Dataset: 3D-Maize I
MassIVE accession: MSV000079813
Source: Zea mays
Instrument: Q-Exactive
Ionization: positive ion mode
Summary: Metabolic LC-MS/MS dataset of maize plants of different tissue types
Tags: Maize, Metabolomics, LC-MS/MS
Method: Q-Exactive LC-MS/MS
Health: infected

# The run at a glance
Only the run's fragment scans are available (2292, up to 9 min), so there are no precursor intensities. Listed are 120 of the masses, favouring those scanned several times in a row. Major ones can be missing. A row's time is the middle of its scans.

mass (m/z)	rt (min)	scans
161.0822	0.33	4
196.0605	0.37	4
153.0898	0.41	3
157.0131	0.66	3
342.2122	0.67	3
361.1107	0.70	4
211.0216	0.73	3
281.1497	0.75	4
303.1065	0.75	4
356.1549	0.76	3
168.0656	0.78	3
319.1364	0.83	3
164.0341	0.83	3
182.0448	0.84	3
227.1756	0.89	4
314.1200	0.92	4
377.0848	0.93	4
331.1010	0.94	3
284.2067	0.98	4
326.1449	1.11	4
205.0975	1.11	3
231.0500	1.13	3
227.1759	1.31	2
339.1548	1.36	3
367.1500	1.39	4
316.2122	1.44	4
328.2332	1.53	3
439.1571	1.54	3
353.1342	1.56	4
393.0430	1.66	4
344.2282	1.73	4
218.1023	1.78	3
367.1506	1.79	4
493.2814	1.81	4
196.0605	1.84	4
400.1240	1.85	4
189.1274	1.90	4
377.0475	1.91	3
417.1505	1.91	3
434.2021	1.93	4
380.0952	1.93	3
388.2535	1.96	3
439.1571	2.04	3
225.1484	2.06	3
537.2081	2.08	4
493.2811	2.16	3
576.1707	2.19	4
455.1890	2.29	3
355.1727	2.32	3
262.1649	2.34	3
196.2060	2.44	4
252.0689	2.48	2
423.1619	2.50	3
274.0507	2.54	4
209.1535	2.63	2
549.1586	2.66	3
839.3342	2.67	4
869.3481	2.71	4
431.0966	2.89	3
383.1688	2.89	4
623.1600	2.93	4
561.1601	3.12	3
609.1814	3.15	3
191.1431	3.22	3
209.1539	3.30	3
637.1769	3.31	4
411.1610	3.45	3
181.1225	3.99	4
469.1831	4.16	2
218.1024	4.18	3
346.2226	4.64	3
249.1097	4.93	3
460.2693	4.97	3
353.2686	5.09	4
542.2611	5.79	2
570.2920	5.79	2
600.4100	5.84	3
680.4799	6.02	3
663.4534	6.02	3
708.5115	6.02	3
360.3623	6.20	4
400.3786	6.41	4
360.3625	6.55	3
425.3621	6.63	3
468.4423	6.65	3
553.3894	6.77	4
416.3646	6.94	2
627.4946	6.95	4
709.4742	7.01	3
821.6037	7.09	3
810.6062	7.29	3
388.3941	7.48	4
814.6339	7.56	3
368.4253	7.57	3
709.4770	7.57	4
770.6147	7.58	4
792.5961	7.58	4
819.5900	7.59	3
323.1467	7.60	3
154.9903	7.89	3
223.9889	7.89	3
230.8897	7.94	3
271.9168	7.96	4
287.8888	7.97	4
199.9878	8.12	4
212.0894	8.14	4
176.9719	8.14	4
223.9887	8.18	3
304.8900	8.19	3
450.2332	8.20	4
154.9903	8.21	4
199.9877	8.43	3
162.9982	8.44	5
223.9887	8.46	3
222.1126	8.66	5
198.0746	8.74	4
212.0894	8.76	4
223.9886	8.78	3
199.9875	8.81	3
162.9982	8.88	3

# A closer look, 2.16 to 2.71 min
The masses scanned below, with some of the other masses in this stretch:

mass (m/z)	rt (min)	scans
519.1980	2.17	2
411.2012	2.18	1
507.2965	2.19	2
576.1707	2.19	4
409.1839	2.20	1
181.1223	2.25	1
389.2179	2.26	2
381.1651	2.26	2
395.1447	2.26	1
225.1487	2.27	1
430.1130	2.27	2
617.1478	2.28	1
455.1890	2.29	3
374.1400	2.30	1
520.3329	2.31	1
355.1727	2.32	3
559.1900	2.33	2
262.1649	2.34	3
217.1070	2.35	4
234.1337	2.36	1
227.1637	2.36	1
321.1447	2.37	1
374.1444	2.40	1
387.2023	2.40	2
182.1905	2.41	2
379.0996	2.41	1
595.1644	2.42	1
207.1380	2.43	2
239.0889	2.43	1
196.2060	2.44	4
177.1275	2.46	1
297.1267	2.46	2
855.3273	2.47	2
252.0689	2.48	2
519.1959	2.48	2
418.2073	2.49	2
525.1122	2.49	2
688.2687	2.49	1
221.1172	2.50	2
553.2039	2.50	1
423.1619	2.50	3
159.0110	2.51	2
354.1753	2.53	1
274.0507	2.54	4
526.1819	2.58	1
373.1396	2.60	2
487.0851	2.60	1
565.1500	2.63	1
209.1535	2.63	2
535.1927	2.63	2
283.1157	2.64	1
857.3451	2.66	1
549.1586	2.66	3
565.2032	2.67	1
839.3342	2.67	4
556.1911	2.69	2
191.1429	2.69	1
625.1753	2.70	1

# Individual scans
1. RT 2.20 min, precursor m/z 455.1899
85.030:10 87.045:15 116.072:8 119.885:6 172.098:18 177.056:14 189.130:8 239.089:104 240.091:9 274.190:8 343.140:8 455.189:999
Best ion formula, uncertain: C20H32NaO10+. Estimated probability 0.54.
Fragment ions:
- 455.189 = precursor
- 343.140 = C16H23O8+
- 239.089 = C10H16NaO5+
- 87.045 = C4H7O2+

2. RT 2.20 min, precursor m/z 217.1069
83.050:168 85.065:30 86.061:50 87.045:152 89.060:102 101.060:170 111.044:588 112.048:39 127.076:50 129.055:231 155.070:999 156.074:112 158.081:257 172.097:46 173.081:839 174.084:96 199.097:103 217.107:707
Tentatively Lactone G (AA-DEG), O=C1CCCCC(=O)OCCOCCO1 or a related isomer (C10H16O5, [M+H]+). Estimated probability 0.62.
Ranked candidates for C10H16O5 [M+H]+:
- Lactone G (AA-DEG), O=C1CCCCC(=O)OCCOCCO1: 31%
- other: 69%
Fragment ions:
- 217.107 = precursor
- 199.097 = C10H15O4+ (loss of H2O)
- 173.081 = C8H13O4+ (loss of C2H4O)
- 155.070 = C8H11O3+ (loss of C2H6O2)
- 129.055 = C6H9O3+ (loss of C4H8O2)
- 127.076 = C7H11O2+ (loss of C3H6O3)
- 111.044 = C6H7O2+
- 101.060 = C5H9O2+
- 89.060 = C4H9O2+
- 87.045 = C4H7O2+
- 83.050 = C5H7O+

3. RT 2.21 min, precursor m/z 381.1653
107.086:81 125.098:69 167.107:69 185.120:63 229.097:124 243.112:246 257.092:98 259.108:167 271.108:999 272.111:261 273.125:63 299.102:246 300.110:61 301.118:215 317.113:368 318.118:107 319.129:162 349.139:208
Best ion formula, uncertain: C18H25N2O7+. Estimated probability 0.59.
Fragment ions:
- 349.139 = C17H21N2O6+ (loss of CH4O)
- 319.129 = C16H19N2O5+ (loss of C2H6O2)
- 317.113 = C16H17N2O5+
- 301.118 = C16H17N2O4+
- 299.102 = C16H15N2O4+
- 271.108 = C15H15N2O3+
- 259.108 = C14H15N2O3+
- 243.112 = C14H15N2O2+
- 229.097 = C13H13N2O2+
- 167.107 = C10H15O2+
- 107.086 = C8H11+

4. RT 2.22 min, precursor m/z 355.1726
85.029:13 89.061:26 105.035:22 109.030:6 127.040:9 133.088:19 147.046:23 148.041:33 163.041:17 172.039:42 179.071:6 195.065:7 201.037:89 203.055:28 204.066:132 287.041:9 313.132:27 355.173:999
Best ion formula, uncertain: C16H28NaO7+. This scan alone may not settle the call.

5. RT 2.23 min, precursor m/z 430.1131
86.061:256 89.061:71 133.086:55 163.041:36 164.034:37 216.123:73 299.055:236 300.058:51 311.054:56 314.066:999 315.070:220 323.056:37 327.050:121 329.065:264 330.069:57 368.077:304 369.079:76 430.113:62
Best ion formula, uncertain: C21H20NO9+. Estimated probability 0.79.
Fragment ions:
- 430.113 = precursor
- 368.077 = C19H14NO7+ (loss of C2H6O2)
- 329.065 = C17H13O7+
- 327.050 = C17H11O7+
- 314.066 = C16H12NO6+
- 311.054 = C17H11O6+
- 299.055 = C16H11O6+
- 86.061 = C4H8NO+

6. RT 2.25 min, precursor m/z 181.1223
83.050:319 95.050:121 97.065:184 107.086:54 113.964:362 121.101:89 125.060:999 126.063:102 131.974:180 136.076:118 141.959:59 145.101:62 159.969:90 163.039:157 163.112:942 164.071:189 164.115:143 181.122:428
Ion C11H17O2+, likely [M+H]+ of C11H16O2; structure open. Estimated probability 0.91.
Fragment ions:
- 181.122 = precursor
- 163.112 = C11H15O+ (loss of H2O)
- 145.101 = C11H13+ (loss of 2 H2O)
- 125.060 = C7H9O2+ (loss of C4H8)
- 121.101 = C9H13+ (loss of C2H4O2)
- 107.086 = C8H11+ (loss of C3H6O2)
- 97.065 = C6H9O+ (loss of C5H8O)
- 95.050 = C6H7O+ (loss of C5H10O)
- 83.050 = C5H7O+ (loss of C6H10O)

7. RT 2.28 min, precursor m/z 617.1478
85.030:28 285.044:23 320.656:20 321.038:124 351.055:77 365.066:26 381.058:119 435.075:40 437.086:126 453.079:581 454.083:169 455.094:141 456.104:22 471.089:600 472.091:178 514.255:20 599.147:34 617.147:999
2''-O-rhamnosylisoorietin, CC1OC(OC2C(c3c(O)cc4oc(-c5ccc(O)c(O)c5)cc(=O)c4c3O)OC(CO)C(O)C2O)C(O)C(O)C1O or a close isomer (C27H30O15, [M+Na]+). Estimated probability 0.90.
Fragment ions:
- 617.147 = precursor
- 471.089 = C21H20NaO11+
- 455.094 = C21H20NaO10+
- 453.079 = C21H18NaO10+
- 437.086 = C21H18NaO9+
- 435.075 = C14H20NaO14+
- 381.058 = C18H14NaO8+
- 365.066 = C20H13O7+
- 351.055 = C10H16NaO12+
- 321.038 = C16H10NaO6+
- 85.030 = C4H5O2+

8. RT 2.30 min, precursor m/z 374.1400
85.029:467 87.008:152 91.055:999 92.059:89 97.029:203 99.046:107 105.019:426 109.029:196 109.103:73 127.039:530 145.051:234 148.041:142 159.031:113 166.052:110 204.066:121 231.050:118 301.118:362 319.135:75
Small ions: 127.039 C6H7O3+, 109.029 C6H5O2+, 105.019 C3H5O4+, 97.029 C5H5O2+, 91.055 C7H7+, 87.008 C3H3O3+, 85.029 C4H5O2+. Formula: undetermined. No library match.

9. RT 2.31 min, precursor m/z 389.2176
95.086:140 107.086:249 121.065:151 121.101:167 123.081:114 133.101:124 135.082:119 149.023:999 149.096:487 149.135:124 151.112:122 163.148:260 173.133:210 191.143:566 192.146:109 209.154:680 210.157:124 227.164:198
Ion C19H33O8+, likely [M+H]+ of C19H32O8; structure open. Estimated probability 0.97.
Fragment ions:
- 227.164 = C13H23O3+
- 209.154 = C13H21O2+
- 191.143 = C13H19O+
- 173.133 = C13H17+
- 163.148 = C12H19+
- 151.112 = C10H15O+
- 149.096 = C10H13O+
- 149.023 = C8H5O3+
- 133.101 = C10H13+
- 123.081 = C8H11O+
- 121.101 = C9H13+
- 121.065 = C8H9O+
- 107.086 = C8H11+
- 95.086 = C7H11+

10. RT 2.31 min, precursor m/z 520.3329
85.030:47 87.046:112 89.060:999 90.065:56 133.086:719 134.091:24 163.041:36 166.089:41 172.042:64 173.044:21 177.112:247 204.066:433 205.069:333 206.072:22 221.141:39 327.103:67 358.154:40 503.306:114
The ion is C22H50NO12+. Estimated probability 0.98.
Fragment ions:
- 503.306 = C22H47O12+ (loss of NH3)
- 204.066 = C11H10NO3+
- 177.112 = C8H17O4+
- 133.086 = C6H13O3+
- 89.060 = C4H9O2+

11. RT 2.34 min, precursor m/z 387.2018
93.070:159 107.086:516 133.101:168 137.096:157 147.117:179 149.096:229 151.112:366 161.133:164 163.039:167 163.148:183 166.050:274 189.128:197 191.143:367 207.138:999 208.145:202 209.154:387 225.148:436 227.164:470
Ion C19H31O8+, likely [M+H]+ of C19H30O8; structure open. Estimated probability 0.84.
Fragment ions:
- 227.164 = C13H23O3+
- 225.148 = C13H21O3+
- 209.154 = C13H21O2+
- 207.138 = C13H19O2+
- 191.143 = C13H19O+
- 189.128 = C13H17O+
- 163.148 = C12H19+
- 163.039 = C9H7O3+
- 161.133 = C12H17+
- 151.112 = C10H15O+
- 149.096 = C10H13O+
- 147.117 = C11H15+
- 137.096 = C9H13O+
- 133.101 = C10H13+
- 107.086 = C8H11+
- 93.070 = C7H9+

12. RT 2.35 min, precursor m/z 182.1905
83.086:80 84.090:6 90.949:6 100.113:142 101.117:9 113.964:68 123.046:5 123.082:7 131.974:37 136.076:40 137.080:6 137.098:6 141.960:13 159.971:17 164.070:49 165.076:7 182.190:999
The ion is C12H24N+. Estimated probability 0.96.
Fragment ions:
- 182.190 = precursor
- 100.113 = C6H14N+ (loss of C6H10)
- 83.086 = C6H11+ (loss of C6H13N)

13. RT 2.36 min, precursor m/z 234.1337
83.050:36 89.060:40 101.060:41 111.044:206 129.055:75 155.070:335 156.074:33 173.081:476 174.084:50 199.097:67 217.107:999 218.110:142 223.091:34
The ion is C10H20NO5+. Estimated probability 1.00.
Fragment ions:
- 217.107 = C10H17O5+ (loss of NH3)
- 199.097 = C10H15O4+ (loss of H2O + NH3)
- 173.081 = C8H13O4+ (loss of C2H7NO)
- 155.070 = C8H11O3+
- 129.055 = C6H9O3+
- 111.044 = C6H7O2+
- 101.060 = C5H9O2+

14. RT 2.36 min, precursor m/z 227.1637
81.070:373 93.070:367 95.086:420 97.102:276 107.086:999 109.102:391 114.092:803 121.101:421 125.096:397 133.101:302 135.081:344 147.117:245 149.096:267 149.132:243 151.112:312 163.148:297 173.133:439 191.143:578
Ion C13H23O3+, likely [M+H]+ of C13H22O3; structure open. Estimated probability 0.96.
Fragment ions:
- 191.143 = C13H19O+ (loss of 2 H2O)
- 173.133 = C13H17+ (loss of 3 H2O)
- 163.148 = C12H19+ (loss of CH2O2 + H2O)
- 151.112 = C10H15O+ (loss of C3H8O2)
- 149.132 = C11H17+ (loss of C2H6O3)
- 149.096 = C10H13O+
- 147.117 = C11H15+
- 133.101 = C10H13+
- 125.096 = C8H13O+
- 121.101 = C9H13+
- 109.102 = C8H13+
- 107.086 = C8H11+
- 97.102 = C7H13+
- 95.086 = C7H11+
- 93.070 = C7H9+
- 81.070 = C6H9+

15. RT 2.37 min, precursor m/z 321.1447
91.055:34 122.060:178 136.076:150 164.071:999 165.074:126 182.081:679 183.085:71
The ion is C16H21N2O5+. Estimated probability 0.98.
Fragment ions:
- 182.081 = C9H12NO3+
- 164.071 = C9H10NO2+
- 136.076 = C8H10NO+
- 122.060 = C7H8NO+

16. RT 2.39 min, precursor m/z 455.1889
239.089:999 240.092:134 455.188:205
The ion is C20H32NaO10+. Another ion of the same compound would help confirm this. Estimated probability 0.93.
Fragment ions:
- 455.188 = precursor
- 239.089 = C10H16NaO5+

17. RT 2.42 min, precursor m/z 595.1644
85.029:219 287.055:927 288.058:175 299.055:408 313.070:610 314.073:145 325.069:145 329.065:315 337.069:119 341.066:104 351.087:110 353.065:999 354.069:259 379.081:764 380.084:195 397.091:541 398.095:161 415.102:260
The ion is C27H31O15+. Estimated probability 1.00.
Fragment ions:
- 415.102 = C21H19O9+
- 397.091 = C21H17O8+
- 353.065 = C19H13O7+
- 351.087 = C20H15O6+
- 341.066 = C18H13O7+
- 329.065 = C17H13O7+
- 313.070 = C17H13O6+
- 299.055 = C16H11O6+
- 287.055 = C15H11O6+
- 85.029 = C4H5O2+

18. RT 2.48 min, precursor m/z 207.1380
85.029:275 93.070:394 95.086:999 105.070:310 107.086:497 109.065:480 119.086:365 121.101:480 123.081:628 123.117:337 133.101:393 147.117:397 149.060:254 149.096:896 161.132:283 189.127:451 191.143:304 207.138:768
The ion is C13H19O2+. Estimated probability 1.00.
Fragment ions:
- 207.138 = precursor
- 189.127 = C13H17O+ (loss of H2O)
- 161.132 = C12H17+ (loss of CH2O2)
- 149.096 = C10H13O+ (loss of C3H6O)
- 149.060 = C9H9O2+ (loss of C4H10)
- 147.117 = C11H15+ (loss of C2H4O2)
- 133.101 = C10H13+ (loss of C3H6O2)
- 123.117 = C9H15+ (loss of C4H4O2)
- 123.081 = C8H11O+ (loss of C5H8O)
- 121.101 = C9H13+ (loss of C4H6O2)
- 119.086 = C9H11+ (loss of C4H8O2)
- 109.065 = C7H9O+ (loss of C6H10O)
- 107.086 = C8H11+
- 105.070 = C8H9+
- 95.086 = C7H11+
- 93.070 = C7H9+
- 85.029 = C4H5O2+

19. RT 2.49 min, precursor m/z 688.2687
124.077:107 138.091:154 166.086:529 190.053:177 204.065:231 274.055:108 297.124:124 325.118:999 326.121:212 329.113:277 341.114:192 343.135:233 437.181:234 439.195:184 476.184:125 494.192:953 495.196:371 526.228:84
Best ion formula, uncertain: C33H42N3O13+. Estimated probability 0.72.
Fragment ions:
- 526.228 = C25H36NO11+
- 494.192 = C26H28N3O7+
- 439.195 = C17H31N2O11+
- 437.181 = C22H29O9+
- 341.114 = C18H17N2O5+
- 329.113 = C17H17N2O5+
- 325.118 = C18H17N2O4+
- 297.124 = C17H17N2O3+
- 274.055 = C10H12NO8+
- 204.065 = C11H10NO3+
- 166.086 = C9H12NO2+
- 138.091 = C8H12NO+

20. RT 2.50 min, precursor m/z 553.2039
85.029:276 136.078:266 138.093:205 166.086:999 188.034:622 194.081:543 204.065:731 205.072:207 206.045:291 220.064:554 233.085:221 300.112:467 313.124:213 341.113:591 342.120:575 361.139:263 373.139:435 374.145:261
Losses from the precursor: C6H12O6 to 373.139. Small ions: 85.029 C4H5O2+. Tentative formulas, best first: C25H33N2O12+ 0.13. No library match.

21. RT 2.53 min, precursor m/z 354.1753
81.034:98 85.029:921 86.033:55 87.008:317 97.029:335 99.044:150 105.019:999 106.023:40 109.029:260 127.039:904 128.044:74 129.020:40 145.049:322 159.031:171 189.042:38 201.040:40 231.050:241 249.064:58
Ion C14H28NO9+, likely [M+NH4]+ of C14H24O9; structure open. Estimated probability 1.00. Likely class: Fatty Acyls.
Ranked candidates for C14H24O9 [M+NH4]+:
- CC(C)CCOC1OC(COC(=O)CC(=O)O)C(O)C(O)C1O (in silico): 7%
- CCCCCOC1OC(COC(=O)CC(=O)O)C(O)C(O)C1O (in silico): 5%
- other: 88%
Fragment ions:
- 159.031 = C9H5NO2+•
- 145.049 = C6H9O4+
- 127.039 = C6H7O3+
- 109.029 = C6H5O2+
- 105.019 = C3H5O4+
- 99.044 = C5H7O2+
- 97.029 = C5H5O2+
- 87.008 = C3H3O3+
- 85.029 = C4H5O2+
- 81.034 = C5H5O+

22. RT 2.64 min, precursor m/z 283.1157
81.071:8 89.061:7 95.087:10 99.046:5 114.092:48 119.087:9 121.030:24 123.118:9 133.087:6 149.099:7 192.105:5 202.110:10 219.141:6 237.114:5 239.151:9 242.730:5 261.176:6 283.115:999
Best ion formula, uncertain: C12H20NaO6+. Another ion of the same compound would help confirm this.

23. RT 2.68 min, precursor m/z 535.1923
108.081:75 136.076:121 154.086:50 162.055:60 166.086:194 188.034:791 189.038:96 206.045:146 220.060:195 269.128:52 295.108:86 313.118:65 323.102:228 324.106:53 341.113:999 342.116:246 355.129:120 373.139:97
Losses from the precursor: C6H12O6 to 355.129. Small ions: 108.081 C7H10N+. Tentative formulas, best first: C25H31N2O11+ 0.36. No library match.

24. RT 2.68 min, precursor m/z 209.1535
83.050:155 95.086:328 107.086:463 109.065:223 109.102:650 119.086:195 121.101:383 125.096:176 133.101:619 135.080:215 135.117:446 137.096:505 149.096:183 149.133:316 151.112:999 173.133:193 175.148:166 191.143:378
The ion is C13H21O2+. Estimated probability 1.00.
Fragment ions:
- 191.143 = C13H19O+ (loss of H2O)
- 173.133 = C13H17+ (loss of 2 H2O)
- 151.112 = C10H15O+ (loss of C3H6O)
- 149.133 = C11H17+ (loss of C2H4O2)
- 149.096 = C10H13O+ (loss of C3H8O)
- 137.096 = C9H13O+ (loss of C4H8O)
- 135.117 = C10H15+ (loss of C3H6O2)
- 135.080 = C9H11O+ (loss of C4H10O)
- 133.101 = C10H13+ (loss of C3H8O2)
- 125.096 = C8H13O+ (loss of C5H8O)
- 121.101 = C9H13+ (loss of C4H8O2)
- 119.086 = C9H11+ (loss of C4H10O2)
- 109.102 = C8H13+
- 109.065 = C7H9O+
- 107.086 = C8H11+
- 95.086 = C7H11+
- 83.050 = C5H7O+

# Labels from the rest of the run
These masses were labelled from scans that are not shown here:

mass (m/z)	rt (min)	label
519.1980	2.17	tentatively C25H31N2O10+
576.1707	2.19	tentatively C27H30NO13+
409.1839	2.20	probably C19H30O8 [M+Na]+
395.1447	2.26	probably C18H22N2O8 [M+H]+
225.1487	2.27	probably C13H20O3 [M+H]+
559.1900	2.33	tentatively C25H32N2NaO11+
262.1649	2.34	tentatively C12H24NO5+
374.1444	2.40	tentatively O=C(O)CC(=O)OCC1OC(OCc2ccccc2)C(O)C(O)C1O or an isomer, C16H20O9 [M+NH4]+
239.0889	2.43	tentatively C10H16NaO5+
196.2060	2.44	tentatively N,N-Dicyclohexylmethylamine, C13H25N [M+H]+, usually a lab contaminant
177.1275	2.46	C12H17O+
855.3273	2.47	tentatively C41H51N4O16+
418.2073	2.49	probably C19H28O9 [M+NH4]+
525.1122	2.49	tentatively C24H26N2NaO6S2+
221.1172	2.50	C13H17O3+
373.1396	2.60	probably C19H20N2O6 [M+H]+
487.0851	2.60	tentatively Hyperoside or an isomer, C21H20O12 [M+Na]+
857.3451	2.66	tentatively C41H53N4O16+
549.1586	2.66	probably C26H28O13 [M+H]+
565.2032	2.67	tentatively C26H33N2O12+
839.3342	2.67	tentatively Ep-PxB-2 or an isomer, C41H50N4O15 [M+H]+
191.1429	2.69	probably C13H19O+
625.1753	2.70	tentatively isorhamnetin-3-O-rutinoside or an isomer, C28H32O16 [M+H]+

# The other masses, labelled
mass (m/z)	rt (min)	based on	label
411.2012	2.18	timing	probably [M+Na]+ of the molecule that gives 389.2179 (C19H32O8)
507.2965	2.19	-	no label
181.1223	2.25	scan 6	probably C11H16O2 [M+H]+
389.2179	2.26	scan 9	probably C19H32O8 [M+H]+
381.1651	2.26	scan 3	tentatively C18H25N2O7+
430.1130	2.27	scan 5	tentatively C21H20NO9+
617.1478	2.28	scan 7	2''-O-rhamnosylisoorietin or an isomer, C27H30O15 [M+Na]+
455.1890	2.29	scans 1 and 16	tentatively C20H32NaO10+
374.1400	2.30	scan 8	no label
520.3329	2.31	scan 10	C22H50NO12+
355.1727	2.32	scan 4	tentatively C16H28NaO7+
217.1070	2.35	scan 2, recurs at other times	tentatively Lactone G (AA-DEG) or an isomer, C10H16O5 [M+H]+, usually a lab contaminant (perhaps background, or a peak's tail)
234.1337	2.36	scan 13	C10H20NO5+
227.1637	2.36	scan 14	probably C13H22O3 [M+H]+
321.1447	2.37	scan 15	C16H21N2O5+
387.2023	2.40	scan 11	probably C19H30O8 [M+H]+
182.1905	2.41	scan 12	C12H24N+
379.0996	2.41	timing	probably [M+Na]+ of the molecule that gives 374.1444 (tentatively O=C(O)CC(=O)OCC1OC(OCc2ccccc2)C(O)C(O)C1O or an isomer)
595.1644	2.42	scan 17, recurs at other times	C27H31O15+ (perhaps background, or a peak's tail)
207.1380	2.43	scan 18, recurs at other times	C13H19O2+ (perhaps background, or a peak's tail)
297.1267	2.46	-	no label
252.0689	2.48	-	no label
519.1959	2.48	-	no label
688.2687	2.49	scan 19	tentatively C33H42N3O13+
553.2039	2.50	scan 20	no label
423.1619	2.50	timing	probably [M+Na]+ of the molecule that gives 418.2073 (C19H28O9)
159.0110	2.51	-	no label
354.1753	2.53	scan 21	probably C14H24O9 [M+NH4]+
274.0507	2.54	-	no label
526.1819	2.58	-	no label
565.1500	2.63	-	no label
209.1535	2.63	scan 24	C13H21O2+
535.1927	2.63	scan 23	no label
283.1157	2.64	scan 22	tentatively C12H20NaO6+
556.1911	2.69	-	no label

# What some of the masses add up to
- At 2.26 min, 2 masses probably come from one molecule, C19H32O8: 389.2179 [M+H]+ and 411.2012 [M+Na]+.
- At 2.40 min, 2 masses probably come from one molecule, tentatively O=C(O)CC(=O)OCC1OC(OCc2ccccc2)C(O)C(O)C1O or an isomer (C16H20O9): 374.1444 [M+NH4]+ and 379.0996 [M+Na]+.
- At 2.49 min, 2 masses probably come from one molecule, C19H28O9: 418.2073 [M+NH4]+ and 423.1619 [M+Na]+.